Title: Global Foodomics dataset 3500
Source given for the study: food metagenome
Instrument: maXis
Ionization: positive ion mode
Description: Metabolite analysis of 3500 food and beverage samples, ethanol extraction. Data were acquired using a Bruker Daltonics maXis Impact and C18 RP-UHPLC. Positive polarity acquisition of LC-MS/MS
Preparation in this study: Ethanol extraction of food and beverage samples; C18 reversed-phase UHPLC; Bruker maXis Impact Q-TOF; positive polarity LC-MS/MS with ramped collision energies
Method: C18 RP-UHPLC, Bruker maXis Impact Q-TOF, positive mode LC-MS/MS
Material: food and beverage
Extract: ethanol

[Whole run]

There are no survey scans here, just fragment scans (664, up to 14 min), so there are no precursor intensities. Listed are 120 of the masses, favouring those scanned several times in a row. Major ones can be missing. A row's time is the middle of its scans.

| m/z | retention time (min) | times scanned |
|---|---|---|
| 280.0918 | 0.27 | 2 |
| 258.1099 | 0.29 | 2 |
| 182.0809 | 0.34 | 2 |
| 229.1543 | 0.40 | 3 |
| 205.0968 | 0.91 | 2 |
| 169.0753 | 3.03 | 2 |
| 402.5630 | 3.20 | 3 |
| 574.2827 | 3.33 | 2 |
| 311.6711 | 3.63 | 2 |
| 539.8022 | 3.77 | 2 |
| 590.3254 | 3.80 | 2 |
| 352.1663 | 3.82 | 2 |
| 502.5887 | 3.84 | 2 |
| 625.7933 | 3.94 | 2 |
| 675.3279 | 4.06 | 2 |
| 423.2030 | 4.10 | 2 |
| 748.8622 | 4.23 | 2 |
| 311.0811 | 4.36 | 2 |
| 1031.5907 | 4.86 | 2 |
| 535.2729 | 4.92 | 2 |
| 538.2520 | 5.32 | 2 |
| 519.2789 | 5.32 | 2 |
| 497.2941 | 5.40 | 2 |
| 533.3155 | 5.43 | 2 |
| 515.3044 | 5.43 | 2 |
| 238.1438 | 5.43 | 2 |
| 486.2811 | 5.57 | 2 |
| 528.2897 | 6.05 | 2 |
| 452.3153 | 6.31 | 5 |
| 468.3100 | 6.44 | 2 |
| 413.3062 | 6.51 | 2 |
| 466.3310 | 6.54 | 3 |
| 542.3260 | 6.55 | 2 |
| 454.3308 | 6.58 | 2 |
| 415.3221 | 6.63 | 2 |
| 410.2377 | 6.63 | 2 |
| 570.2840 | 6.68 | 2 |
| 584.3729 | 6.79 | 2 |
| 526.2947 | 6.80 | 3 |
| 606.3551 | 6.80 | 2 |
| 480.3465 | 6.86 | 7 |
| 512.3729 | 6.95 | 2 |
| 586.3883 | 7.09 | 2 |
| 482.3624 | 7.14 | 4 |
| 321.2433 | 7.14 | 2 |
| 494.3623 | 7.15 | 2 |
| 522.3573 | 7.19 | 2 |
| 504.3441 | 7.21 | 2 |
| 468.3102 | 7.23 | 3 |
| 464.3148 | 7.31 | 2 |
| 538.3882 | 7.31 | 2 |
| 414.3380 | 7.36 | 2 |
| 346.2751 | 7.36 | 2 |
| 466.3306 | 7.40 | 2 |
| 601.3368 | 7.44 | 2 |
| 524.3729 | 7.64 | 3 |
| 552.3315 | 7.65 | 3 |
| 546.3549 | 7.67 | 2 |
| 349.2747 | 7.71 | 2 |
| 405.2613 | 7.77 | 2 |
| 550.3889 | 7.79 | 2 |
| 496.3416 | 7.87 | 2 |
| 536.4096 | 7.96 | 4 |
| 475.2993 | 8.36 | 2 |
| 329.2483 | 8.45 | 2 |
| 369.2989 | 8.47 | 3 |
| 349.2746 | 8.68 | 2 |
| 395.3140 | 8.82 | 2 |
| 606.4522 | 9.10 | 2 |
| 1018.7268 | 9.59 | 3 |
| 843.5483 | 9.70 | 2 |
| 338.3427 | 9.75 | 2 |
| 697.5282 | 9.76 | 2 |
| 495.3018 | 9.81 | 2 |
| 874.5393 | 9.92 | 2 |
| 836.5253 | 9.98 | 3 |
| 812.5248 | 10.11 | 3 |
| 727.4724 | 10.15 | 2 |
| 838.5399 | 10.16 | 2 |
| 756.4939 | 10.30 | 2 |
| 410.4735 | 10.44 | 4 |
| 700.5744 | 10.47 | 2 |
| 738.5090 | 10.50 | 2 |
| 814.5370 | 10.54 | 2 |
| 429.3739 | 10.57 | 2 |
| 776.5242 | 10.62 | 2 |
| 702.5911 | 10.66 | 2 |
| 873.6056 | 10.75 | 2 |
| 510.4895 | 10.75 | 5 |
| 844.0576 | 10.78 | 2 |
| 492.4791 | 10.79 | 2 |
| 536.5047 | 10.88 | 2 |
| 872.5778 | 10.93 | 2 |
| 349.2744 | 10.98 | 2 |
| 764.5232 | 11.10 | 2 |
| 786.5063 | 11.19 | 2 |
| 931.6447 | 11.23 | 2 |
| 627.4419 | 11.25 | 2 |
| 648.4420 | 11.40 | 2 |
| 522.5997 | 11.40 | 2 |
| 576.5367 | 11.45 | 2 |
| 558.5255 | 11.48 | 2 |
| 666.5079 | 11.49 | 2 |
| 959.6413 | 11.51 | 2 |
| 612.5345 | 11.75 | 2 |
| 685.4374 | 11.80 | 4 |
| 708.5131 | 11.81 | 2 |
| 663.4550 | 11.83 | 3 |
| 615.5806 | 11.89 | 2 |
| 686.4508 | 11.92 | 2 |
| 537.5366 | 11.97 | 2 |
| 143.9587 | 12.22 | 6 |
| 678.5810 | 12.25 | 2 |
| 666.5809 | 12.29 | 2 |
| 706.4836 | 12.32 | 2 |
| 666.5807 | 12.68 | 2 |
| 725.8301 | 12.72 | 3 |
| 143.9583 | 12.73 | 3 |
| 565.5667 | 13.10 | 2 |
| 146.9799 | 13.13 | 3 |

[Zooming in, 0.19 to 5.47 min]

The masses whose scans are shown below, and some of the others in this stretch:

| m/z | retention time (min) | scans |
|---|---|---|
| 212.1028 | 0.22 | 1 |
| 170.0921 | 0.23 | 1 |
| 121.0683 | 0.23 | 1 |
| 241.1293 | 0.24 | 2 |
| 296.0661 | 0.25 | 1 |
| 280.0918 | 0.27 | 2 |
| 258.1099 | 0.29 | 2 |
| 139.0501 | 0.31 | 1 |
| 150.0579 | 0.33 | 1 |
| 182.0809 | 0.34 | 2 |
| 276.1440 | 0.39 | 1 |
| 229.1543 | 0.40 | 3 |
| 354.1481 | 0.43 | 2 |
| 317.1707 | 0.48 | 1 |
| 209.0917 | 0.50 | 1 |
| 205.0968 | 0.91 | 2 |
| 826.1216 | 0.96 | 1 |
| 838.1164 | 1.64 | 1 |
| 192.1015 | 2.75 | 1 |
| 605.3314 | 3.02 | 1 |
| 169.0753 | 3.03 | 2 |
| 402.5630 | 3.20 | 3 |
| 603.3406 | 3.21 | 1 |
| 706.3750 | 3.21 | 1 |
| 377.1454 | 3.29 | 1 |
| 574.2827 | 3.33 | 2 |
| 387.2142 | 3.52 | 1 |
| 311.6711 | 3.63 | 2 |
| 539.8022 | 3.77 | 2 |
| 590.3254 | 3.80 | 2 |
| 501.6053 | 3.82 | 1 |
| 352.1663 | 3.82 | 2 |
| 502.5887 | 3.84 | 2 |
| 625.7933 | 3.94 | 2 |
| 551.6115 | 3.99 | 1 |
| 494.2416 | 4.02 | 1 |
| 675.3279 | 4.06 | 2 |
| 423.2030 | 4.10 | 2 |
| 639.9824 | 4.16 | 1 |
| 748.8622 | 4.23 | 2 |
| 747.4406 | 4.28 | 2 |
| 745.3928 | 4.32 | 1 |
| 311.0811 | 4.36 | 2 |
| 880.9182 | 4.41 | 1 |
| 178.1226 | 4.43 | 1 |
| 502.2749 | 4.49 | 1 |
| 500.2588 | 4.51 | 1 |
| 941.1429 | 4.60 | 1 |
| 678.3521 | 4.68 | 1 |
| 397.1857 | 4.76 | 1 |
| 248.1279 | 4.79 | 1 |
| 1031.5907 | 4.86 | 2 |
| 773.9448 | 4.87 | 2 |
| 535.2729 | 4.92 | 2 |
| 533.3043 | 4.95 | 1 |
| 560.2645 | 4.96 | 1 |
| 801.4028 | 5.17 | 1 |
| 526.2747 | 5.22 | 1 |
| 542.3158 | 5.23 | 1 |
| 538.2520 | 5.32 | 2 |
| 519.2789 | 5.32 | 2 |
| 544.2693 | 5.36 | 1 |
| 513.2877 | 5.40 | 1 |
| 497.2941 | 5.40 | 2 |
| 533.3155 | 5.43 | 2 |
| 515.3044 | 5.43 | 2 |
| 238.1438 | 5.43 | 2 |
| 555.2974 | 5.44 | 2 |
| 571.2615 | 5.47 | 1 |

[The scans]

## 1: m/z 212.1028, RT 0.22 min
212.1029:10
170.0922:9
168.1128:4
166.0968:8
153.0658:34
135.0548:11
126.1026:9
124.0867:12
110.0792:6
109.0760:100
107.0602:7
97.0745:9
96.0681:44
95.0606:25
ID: [M+H]+ of C9H13N3O3, probably N-Acetyl-3-methylhistidine, CC(=O)NC(Cc1cncn1C)C(=O)O. Confidence 0.78.
Ranked candidates for C9H13N3O3 [M+H]+: N-Acetyl-3-methylhistidine, CC(=O)NC(Cc1cncn1C)C(=O)O, p=0.78; N-Acetyl-1-methyl-histidine, CC(=O)NC(Cc1cn(C)cn1)C(=O)O, p=0.03; not listed, p=0.19
Peak formulas, by exact mass: 212.1029 C9H14N3O3+ (precursor); 170.0922 C7H12N3O2+ (loss of C2H2O); 168.1128 C8H14N3O+ (loss of CO2); 166.0968 C8H12N3O+ (loss of CH2O2); 153.0658 C7H9N2O2+ (*C(Cc1cncn1C)C(=O)O); 135.0548 C7H7N2O+ (loss of C2H7NO2); 126.1026 C6H12N3+ (loss of C3H2O3); 124.0867 C6H10N3+ (loss of C3H4O3); 109.0760 C6H9N2+; 107.0602 C6H7N2+; 95.0606 C5H7N2+ (*Cc1cncn1C)

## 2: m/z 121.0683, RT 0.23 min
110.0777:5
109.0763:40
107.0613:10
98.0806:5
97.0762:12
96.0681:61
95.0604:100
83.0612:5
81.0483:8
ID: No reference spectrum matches. Formula: undetermined.

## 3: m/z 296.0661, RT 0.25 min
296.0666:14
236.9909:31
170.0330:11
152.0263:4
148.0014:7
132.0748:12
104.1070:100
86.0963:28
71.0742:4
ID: Best structure, with high confidence: Glycero-3-phosphocholine, C[N+](C)(C)CCOP(=O)([O-])OCC(O)CO (C8H20NO6P, [M+K]+). Confidence 0.93.
Ranked candidates for C8H20NO6P [M+K]+: Glycero-3-phosphocholine, C[N+](C)(C)CCOP(=O)([O-])OCC(O)CO, p=0.93; not listed, p=0.07
Peak formulas, by exact mass: 296.0666 C8H20KNO6P+ (precursor); 104.1070 C5H14NO+ choline; 86.0963 C5H12N+

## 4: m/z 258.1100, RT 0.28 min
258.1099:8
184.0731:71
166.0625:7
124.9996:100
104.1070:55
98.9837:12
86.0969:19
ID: Comes out with scan 3, and together they fit one molecule, C8H20NO6P, as [M+K]+ there and [M+H]+ here. Neutral formula C8H20NO6P ([M+H]+); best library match Glycero-3-phosphocholine, SMILES C[N+](C)(C)CCOP(=O)([O-])OCC(O)CO.
Peak formulas, by exact mass: 258.1099 C8H21NO6P+ (precursor); 184.0731 C5H15NO4P+ phosphocholine head group; 166.0625 C5H13NO3P+ (*P(=O)([O-])OCC[N+](C)(C)C); 124.9996 C2H6O4P+; 104.1070 C5H14NO+ choline; 98.9837 H4O4P+; 86.0969 C5H12N+

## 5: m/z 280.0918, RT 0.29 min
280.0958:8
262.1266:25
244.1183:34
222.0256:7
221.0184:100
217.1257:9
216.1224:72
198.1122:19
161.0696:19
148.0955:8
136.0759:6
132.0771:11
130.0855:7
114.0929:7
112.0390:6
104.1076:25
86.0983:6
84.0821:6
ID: Comes out with scan 3, and the two masses fit one molecule, C8H20NO6P, as [M+K]+ there and [M+Na]+ here. [M+Na]+ of C8H20NO6P, probably Glycero-3-phosphocholine, C[N+](C)(C)CCOP(=O)([O-])OCC(O)CO. Confidence 0.88.
Ranked candidates for C8H20NO6P [M+Na]+: Glycero-3-phosphocholine, C[N+](C)(C)CCOP(=O)([O-])OCC(O)CO, p=0.88; not listed, p=0.12
Peak formulas, by exact mass: 221.0184 C5H11NaO6P+ (*CCOP(=O)([O-])OCC(O)CO); 136.0759 C8H10NO+; 130.0855 C6H12NO2+; 112.0390 C5H6NO2+; 104.1076 C5H14NO+ choline

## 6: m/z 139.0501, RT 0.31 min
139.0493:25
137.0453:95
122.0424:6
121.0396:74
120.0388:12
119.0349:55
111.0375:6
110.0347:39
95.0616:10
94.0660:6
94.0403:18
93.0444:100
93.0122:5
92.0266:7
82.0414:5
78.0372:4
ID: [M+H]+ of C6H6N2O2, probably Urocanic acid, O=C(O)C=Cc1cnc[nH]1.

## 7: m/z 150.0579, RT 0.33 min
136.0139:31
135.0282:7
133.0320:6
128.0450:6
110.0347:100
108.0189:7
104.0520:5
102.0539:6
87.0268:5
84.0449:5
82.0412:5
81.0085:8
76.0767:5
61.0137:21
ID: Best ion formula, uncertain: C5H12NO2S+. Much of the strong signal is not assigned to this ion.

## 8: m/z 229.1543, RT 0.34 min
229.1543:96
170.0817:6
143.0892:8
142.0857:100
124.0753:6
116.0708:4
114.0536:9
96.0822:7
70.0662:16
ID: Tentatively Tmap, CC(C(=O)N1CCCC1C(=O)[O-])[N+](C)(C)C (C11H21N2O3, [M]+). Confidence 0.68.
Ranked candidates: Tmap, CC(C(=O)N1CCCC1C(=O)[O-])[N+](C)(C)C as [M]+, p=0.68; C[N+](C)(C)CCC(=O)N1CCCC1C(=O)O as [M]+ (in silico), p=0.03; not listed, p=0.29
Peak formulas, by exact mass: 229.1543 C11H21N2O3+ (precursor); 170.0817 C8H12NO3+ (loss of C3H9N); 142.0857 C7H12NO2+ (loss of C4H9NO); 124.0753 C7H10NO+; 116.0708 C5H10NO2+; 70.0662 C4H8N+

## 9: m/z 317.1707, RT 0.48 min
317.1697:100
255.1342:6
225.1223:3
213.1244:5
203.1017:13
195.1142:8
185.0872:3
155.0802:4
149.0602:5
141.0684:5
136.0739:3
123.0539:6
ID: Best ion formula, uncertain: C14H25N2O6+. This scan alone may not settle the call. Confidence 0.70.
Peak formulas, by exact mass: 317.1697 C14H25N2O6+ (precursor); 255.1342 C12H19N2O4+ (loss of C2H6O2); 225.1223 C11H17N2O3+ (loss of C3H8O3); 213.1244 C10H17N2O3+; 203.1017 C8H15N2O4+; 195.1142 C10H15N2O2+; 149.0602 C9H9O2+

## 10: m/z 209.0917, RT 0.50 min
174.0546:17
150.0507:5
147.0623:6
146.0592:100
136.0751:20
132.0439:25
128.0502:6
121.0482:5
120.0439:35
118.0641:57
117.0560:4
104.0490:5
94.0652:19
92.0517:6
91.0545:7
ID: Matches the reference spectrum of Kynurenine. Formula C10H12N2O3, ion [M+H]+, structure Nc1ccccc1C(=O)CC(N)C(=O)O.
Peak formulas, by exact mass: 174.0546 C10H8NO2+ (loss of H2O + NH3); 146.0592 C9H8NO+ (loss of CH5NO2); 136.0751 C8H10NO+ (*CC(=O)c1ccccc1N); 132.0439 C8H6NO+ (loss of C2H7NO2); 128.0502 C9H6N+; 120.0439 C7H6NO+ (*C(=O)c1ccccc1N); 118.0641 C8H8N+ (loss of C2H5NO3); 104.0490 C7H6N+; 94.0652 C6H8N+ (*c1ccccc1N); 91.0545 C7H7+

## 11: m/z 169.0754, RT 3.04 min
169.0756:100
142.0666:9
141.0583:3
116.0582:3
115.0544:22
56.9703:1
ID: Tentatively Norharman, c1ccc2c(c1)[nH]c1cnccc12 (C11H8N2, [M+H]+). This scan alone may not settle the call. Confidence 0.51.
Ranked candidates for C11H8N2 [M+H]+: Norharman, c1ccc2c(c1)[nH]c1cnccc12, p=0.51; 5-Carboline, c1ccc2c(c1)[nH]c1ccncc12, p=0.04; not listed, p=0.45
Peak formulas, by exact mass: 169.0756 C11H9N2+ (precursor); 141.0583 C10H7N+•; 115.0544 C9H7+ (loss of C2H2N2)

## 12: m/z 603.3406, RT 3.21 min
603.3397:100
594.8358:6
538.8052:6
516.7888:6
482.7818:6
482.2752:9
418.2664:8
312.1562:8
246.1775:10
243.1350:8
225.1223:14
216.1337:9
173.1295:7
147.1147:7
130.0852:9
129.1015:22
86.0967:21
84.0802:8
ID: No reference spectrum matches. Formula: undetermined. Fragments with one fitting formula: 86.0967 C5H12N+, 84.0802 C5H10N+. Commonly read as 86.0967 (leucine or isoleucine immonium), 84.0802 (lysine or pipecolate immonium), though other structures fit.

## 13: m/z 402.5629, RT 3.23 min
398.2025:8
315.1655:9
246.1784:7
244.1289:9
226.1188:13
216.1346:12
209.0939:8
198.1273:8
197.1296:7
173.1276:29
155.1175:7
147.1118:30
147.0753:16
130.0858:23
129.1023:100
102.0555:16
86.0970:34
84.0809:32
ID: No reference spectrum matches. Formula: undetermined. Fragments with one fitting formula: 147.1118 C6H15N2O2+, 147.0753 C5H11N2O3+, 102.0555 C4H8NO2+, 86.0970 C5H12N+, 84.0809 C5H10N+. Commonly read as 86.0970 (leucine or isoleucine immonium), 84.0809 (lysine or pipecolate immonium), though other structures fit.

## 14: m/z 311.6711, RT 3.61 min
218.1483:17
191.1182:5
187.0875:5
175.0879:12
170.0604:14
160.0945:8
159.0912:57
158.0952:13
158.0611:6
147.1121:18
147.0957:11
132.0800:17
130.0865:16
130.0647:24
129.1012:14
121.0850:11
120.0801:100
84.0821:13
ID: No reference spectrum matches. Formula: undetermined.

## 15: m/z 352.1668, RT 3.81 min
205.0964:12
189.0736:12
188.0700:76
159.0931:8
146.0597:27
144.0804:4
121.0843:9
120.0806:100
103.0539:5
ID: Neutral formula C20H21N3O3 ([M+H]+); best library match H-phe-trp-oh, SMILES OC(=O)C(Cc1c[nH]c2ccccc12)NC(=O)C(N)Cc1ccccc1.
Peak formulas, by exact mass: 205.0964 C11H13N2O2+ (*NC(Cc1c[nH]c2ccccc12)C(=O)O); 188.0700 C11H10NO2+ (*C(Cc1c[nH]c2ccccc12)C(=O)O); 146.0597 C9H8NO+; 120.0806 C8H10N+ phenylalanine immonium; 103.0539 C8H7+

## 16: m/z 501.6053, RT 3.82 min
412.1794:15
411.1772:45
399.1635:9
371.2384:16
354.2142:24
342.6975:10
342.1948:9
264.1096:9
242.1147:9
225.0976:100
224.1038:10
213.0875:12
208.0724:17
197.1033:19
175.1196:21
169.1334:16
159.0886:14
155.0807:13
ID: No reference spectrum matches. Formula: undetermined.

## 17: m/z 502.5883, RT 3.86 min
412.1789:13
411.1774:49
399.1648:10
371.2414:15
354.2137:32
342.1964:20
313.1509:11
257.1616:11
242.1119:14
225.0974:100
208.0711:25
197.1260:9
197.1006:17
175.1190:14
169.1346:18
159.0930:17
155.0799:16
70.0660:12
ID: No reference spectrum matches. Formula: undetermined. Fragments with one fitting formula: 169.1346 C9H17N2O+, 70.0660 C4H8N+.

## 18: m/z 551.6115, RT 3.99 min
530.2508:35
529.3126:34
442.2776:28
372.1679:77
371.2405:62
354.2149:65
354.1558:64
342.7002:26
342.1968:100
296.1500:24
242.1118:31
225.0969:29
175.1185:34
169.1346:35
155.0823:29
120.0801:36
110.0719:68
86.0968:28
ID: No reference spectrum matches. Formula: undetermined. Fragments with one fitting formula: 169.1346 C9H17N2O+, 120.0801 C8H10N+, 86.0968 C5H12N+. Commonly read as 120.0801 (phenylalanine immonium), 86.0968 (leucine or isoleucine immonium), though other structures fit.

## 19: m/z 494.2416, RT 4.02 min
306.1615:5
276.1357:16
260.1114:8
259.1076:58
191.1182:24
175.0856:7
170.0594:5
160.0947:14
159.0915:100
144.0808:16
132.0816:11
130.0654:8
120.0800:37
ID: Ion C26H32N5O5+, likely [M+H]+ of C26H31N5O5; structure open. Confidence 0.82.
Ranked candidates for C26H31N5O5 [M+H]+: CC(NC(=O)C(Cc1c[nH]c2ccccc12)NC(=O)C(C)NC(=O)C(N)Cc1ccccc1)C(=O)O (in silico), p=0.06; CC(N)C(=O)NC(Cc1ccccc1)C(=O)NC(Cc1c[nH]c2ccccc12)C(=O)NC(C)C(=O)O (in silico), p=0.04; not listed, p=0.90
Peak formulas, by exact mass: 259.1076 C14H15N2O3+; 191.1182 C11H15N2O+; 170.0594 C11H8NO+; 159.0915 C10H11N2+; 144.0808 C10H10N+; 132.0816 C9H10N+; 130.0654 C9H8N+; 120.0800 C8H10N+

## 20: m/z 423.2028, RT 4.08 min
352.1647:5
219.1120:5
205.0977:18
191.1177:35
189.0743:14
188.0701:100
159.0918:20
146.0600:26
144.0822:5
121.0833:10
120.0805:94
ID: [M+H]+ of C23H26N4O4; probably Sevadicin, CC(NC(=O)C(N)Cc1ccccc1)C(=O)NC(Cc1c[nH]c2ccccc12)C(=O)O or a near isomer. Confidence 0.71.
Peak formulas, by exact mass: 352.1647 C20H22N3O3+ (loss of C3H5NO); 219.1120 C12H15N2O2+; 205.0977 C11H13N2O2+; 191.1177 C11H15N2O+; 188.0701 C11H10NO2+; 159.0918 C10H11N2+; 146.0600 C9H8NO+; 120.0805 C8H10N+

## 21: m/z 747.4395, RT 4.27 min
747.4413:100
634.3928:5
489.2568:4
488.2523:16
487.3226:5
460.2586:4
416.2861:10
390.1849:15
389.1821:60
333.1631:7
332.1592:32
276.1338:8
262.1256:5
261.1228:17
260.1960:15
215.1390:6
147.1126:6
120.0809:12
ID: Ion C36H59N8O9+, likely [M+H]+ of C36H58N8O9; structure open. Confidence 0.93.
Peak formulas, by exact mass: 747.4413 C36H59N8O9+ (precursor); 488.2523 C24H34N5O6+; 460.2586 C23H34N5O5+; 416.2861 C19H38N5O5+; 276.1338 C14H18N3O3+; 261.1228 C14H17N2O3+; 260.1960 C12H26N3O3+; 215.1390 C10H19N2O3+; 147.1126 C6H15N2O2+; 120.0809 C8H10N+

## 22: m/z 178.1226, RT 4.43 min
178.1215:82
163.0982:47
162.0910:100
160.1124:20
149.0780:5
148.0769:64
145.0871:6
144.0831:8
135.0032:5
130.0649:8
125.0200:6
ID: Ion C11H16NO+, likely [M+H]+ of C11H15NO; structure open. Confidence 0.97.
Peak formulas, by exact mass: 178.1215 C11H16NO+ (precursor); 163.0982 C10H13NO+•; 162.0910 C10H12NO+ (loss of CH4); 160.1124 C11H14N+ (loss of H2O); 130.0649 C9H8N+

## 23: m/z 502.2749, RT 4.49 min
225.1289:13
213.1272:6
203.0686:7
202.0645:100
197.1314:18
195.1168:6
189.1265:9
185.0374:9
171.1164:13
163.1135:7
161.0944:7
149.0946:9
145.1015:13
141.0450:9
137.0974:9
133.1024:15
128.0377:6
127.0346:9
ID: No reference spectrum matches. Formula: undetermined. Fragments with one fitting formula: 171.1164 C13H15+, 145.1015 C11H13+, 133.1024 C10H13+.

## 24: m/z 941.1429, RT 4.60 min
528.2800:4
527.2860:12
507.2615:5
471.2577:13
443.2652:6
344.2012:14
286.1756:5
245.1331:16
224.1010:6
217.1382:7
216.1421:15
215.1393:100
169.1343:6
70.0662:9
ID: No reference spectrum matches. Formula: undetermined. Fragments with one fitting formula: 169.1343 C9H17N2O+, 70.0662 C4H8N+.

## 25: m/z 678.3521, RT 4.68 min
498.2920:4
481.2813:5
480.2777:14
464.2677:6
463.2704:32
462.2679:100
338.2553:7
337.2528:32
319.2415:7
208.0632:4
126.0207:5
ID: Ion C32H56NO12S+, likely [M+H]+ of C32H55NO12S; structure open. Confidence 0.95.
Ranked candidates for C32H55NO12S [M+H]+: CC(CCC(=O)NCCS(=O)(=O)O)C1CCC2C3C(O)CC4CC(OC5OC(CO)C(O)C(O)C5O)CCC4(C)C3CC(O)C12C, p=0.43; not listed, p=0.57
Peak formulas, by exact mass: 462.2679 C22H40NO9+; 337.2528 C24H33O+; 319.2415 C24H31+; 208.0632 C7H14NO4S+

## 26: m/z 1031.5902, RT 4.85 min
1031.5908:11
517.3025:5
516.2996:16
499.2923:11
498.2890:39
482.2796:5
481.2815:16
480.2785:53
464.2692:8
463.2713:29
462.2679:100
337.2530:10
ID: Composition C52H91N2O14S2+; not identified further. Confidence 1.00. Likely class: Steroids and steroid derivatives.
Peak formulas, by exact mass: 1031.5908 C52H91N2O14S2+ (precursor); 482.2796 C22H44NO8S+; 464.2692 C22H42NO7S+

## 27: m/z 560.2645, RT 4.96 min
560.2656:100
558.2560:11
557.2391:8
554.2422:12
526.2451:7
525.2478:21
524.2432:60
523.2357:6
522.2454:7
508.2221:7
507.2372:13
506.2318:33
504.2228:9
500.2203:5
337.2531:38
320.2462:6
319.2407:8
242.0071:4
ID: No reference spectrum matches. Formula: undetermined. Neutral losses: 2 H2O to 524.2432, 3 H2O to 506.2318.

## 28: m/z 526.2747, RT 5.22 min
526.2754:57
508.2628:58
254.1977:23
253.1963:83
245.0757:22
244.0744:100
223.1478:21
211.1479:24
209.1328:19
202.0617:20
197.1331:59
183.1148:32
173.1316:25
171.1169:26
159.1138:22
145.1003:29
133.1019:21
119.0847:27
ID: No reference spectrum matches. Formula: undetermined. Neutral losses: H2O to 508.2628. Fragments with one fitting formula: 171.1169 C13H15+, 133.1019 C10H13+.

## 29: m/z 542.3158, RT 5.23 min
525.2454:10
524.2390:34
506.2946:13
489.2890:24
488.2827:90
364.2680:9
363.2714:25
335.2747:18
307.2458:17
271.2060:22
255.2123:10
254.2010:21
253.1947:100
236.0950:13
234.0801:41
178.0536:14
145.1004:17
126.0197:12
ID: Composition C28H48NO7S+; not identified further. Confidence 0.99.
Peak formulas, by exact mass: 506.2946 C28H44NO5S+ (loss of 2 H2O); 489.2890 C25H45O7S+ (loss of C3H3N); 488.2827 C28H42NO4S+ (loss of 3 H2O); 363.2714 C23H39OS+; 307.2458 C20H35S+; 271.2060 C19H27O+; 255.2123 C19H27+; 253.1947 C19H25+; 236.0950 C9H18NO4S+; 234.0801 C9H16NO4S+; 178.0536 C6H12NO3S+; 145.1004 C11H13+; 126.0197 C5H4NO3+

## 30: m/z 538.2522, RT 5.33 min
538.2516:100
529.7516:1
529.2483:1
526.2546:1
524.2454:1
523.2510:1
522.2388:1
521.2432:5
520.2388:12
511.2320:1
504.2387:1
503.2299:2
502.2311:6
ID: Best formula C27H33FN7O2P as [M+H]+; not identified further.
Peak formulas, by exact mass: 538.2516 C27H34FN7O2P+ (precursor); 503.2299 C27H32N6O2P+ (loss of H2FN)

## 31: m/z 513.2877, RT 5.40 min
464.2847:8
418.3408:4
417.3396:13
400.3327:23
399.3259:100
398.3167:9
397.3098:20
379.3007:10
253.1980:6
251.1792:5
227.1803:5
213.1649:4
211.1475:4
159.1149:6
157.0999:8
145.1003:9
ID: Best ion formula, uncertain: C27H45O7S+. Another ion of the same compound would help confirm this. Much of the strong signal is not assigned to this ion.

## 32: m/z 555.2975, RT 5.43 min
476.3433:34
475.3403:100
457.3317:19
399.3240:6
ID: Ion C27H48NaO8S+, likely [M+Na]+ of C27H48O8S; structure open. Confidence 1.00.
Peak formulas, by exact mass: 475.3403 C27H48NaO5+ (loss of SO3); 457.3317 C27H46NaO4+ (loss of H2O4S); 399.3240 C25H44NaO2+

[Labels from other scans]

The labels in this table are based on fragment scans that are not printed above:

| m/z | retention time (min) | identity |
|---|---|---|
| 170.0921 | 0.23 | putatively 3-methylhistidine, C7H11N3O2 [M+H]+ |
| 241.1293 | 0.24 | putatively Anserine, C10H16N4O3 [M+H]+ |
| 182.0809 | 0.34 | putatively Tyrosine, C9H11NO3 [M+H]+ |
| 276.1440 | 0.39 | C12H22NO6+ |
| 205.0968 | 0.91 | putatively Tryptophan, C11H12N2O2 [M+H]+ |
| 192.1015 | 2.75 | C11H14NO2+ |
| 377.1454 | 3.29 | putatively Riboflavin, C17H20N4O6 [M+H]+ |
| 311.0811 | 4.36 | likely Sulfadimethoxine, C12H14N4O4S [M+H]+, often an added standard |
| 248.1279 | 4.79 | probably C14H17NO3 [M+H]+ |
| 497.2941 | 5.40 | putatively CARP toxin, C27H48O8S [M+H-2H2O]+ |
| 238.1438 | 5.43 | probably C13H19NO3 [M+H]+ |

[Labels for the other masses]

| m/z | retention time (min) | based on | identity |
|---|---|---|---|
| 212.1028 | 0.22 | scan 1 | likely N-Acetyl-3-methylhistidine, C9H13N3O3 [M+H]+ |
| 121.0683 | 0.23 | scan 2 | unlabelled |
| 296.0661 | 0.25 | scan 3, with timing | probably [M+K]+ of the molecule that gives 258.1099 (putatively Glycero-3-phosphocholine) |
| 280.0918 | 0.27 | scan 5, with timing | probably [M+Na]+ of the molecule that gives 258.1099 (putatively Glycero-3-phosphocholine) |
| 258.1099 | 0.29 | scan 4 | putatively Glycero-3-phosphocholine, C8H20NO6P [M+H]+ |
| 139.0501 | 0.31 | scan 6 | likely Urocanic acid, C6H6N2O2 [M+H]+ |
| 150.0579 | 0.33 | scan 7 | tentatively C5H12NO2S+ (the spectrum may be mixed) |
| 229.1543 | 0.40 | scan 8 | tentatively Tmap, C11H21N2O3 [M]+ |
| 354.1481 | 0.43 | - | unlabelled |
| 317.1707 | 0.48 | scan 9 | tentatively C14H25N2O6+ |
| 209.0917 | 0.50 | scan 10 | putatively Kynurenine, C10H12N2O3 [M+H]+ |
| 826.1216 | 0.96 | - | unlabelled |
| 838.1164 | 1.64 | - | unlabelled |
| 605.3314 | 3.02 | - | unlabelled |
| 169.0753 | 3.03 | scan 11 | tentatively Norharman, C11H8N2 [M+H]+ |
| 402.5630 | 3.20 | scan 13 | unlabelled |
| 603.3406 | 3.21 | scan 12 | unlabelled |
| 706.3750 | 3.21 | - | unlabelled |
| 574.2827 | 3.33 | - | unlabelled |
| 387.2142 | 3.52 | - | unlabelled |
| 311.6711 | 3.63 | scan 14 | unlabelled |
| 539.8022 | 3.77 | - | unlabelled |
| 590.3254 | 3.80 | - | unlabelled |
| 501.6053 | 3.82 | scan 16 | unlabelled |
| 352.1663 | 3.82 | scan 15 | putatively H-phe-trp-oh, C20H21N3O3 [M+H]+ |
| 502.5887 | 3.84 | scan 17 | unlabelled |
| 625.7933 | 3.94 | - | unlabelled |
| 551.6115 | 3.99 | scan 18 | unlabelled |
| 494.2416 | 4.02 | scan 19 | probably C26H31N5O5 [M+H]+ |
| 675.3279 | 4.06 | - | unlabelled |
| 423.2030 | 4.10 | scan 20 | likely Sevadicin or an isomer, C23H26N4O4 [M+H]+ |
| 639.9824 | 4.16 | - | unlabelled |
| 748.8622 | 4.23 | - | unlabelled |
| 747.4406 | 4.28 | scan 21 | probably C36H58N8O9 [M+H]+ |
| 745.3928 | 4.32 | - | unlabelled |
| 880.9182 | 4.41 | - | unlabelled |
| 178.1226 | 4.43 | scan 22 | probably C11H15NO [M+H]+ |
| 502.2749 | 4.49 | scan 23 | unlabelled |
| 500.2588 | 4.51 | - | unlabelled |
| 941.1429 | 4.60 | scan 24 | unlabelled |
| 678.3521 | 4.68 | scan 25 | probably C32H55NO12S [M+H]+ |
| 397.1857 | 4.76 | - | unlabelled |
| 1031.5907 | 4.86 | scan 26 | C52H91N2O14S2+ |
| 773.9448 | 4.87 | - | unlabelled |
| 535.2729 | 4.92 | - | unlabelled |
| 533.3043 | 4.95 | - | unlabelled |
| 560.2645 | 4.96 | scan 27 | unlabelled |
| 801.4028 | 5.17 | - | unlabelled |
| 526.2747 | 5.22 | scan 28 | unlabelled |
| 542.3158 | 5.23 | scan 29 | C28H48NO7S+ |
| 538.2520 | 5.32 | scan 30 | probably C27H33FN7O2P [M+H]+ |
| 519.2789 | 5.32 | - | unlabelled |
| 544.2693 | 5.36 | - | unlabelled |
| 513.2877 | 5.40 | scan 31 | tentatively C27H45O7S+ (the spectrum may be mixed) |
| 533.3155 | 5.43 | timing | probably [M+H]+ of the molecule that gives 497.2941 (putatively CARP toxin) |
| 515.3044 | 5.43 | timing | probably [M+H-H2O]+ of the molecule that gives 497.2941 (putatively CARP toxin) |
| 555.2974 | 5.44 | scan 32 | probably C27H48O8S [M+Na]+ |
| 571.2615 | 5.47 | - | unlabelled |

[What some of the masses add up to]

- At 0.29 min, 3 masses probably come from one molecule, putatively Glycero-3-phosphocholine (C8H20NO6P): 258.1099 [M+H]+, 280.0918 [M+Na]+ and 296.0661 [M+K]+.
- At 5.40 min, 3 masses probably come from one molecule, putatively CARP toxin (C27H48O8S): 497.2941 [M+H-2H2O]+, 533.3155 [M+H]+ and 515.3044 [M+H-H2O]+.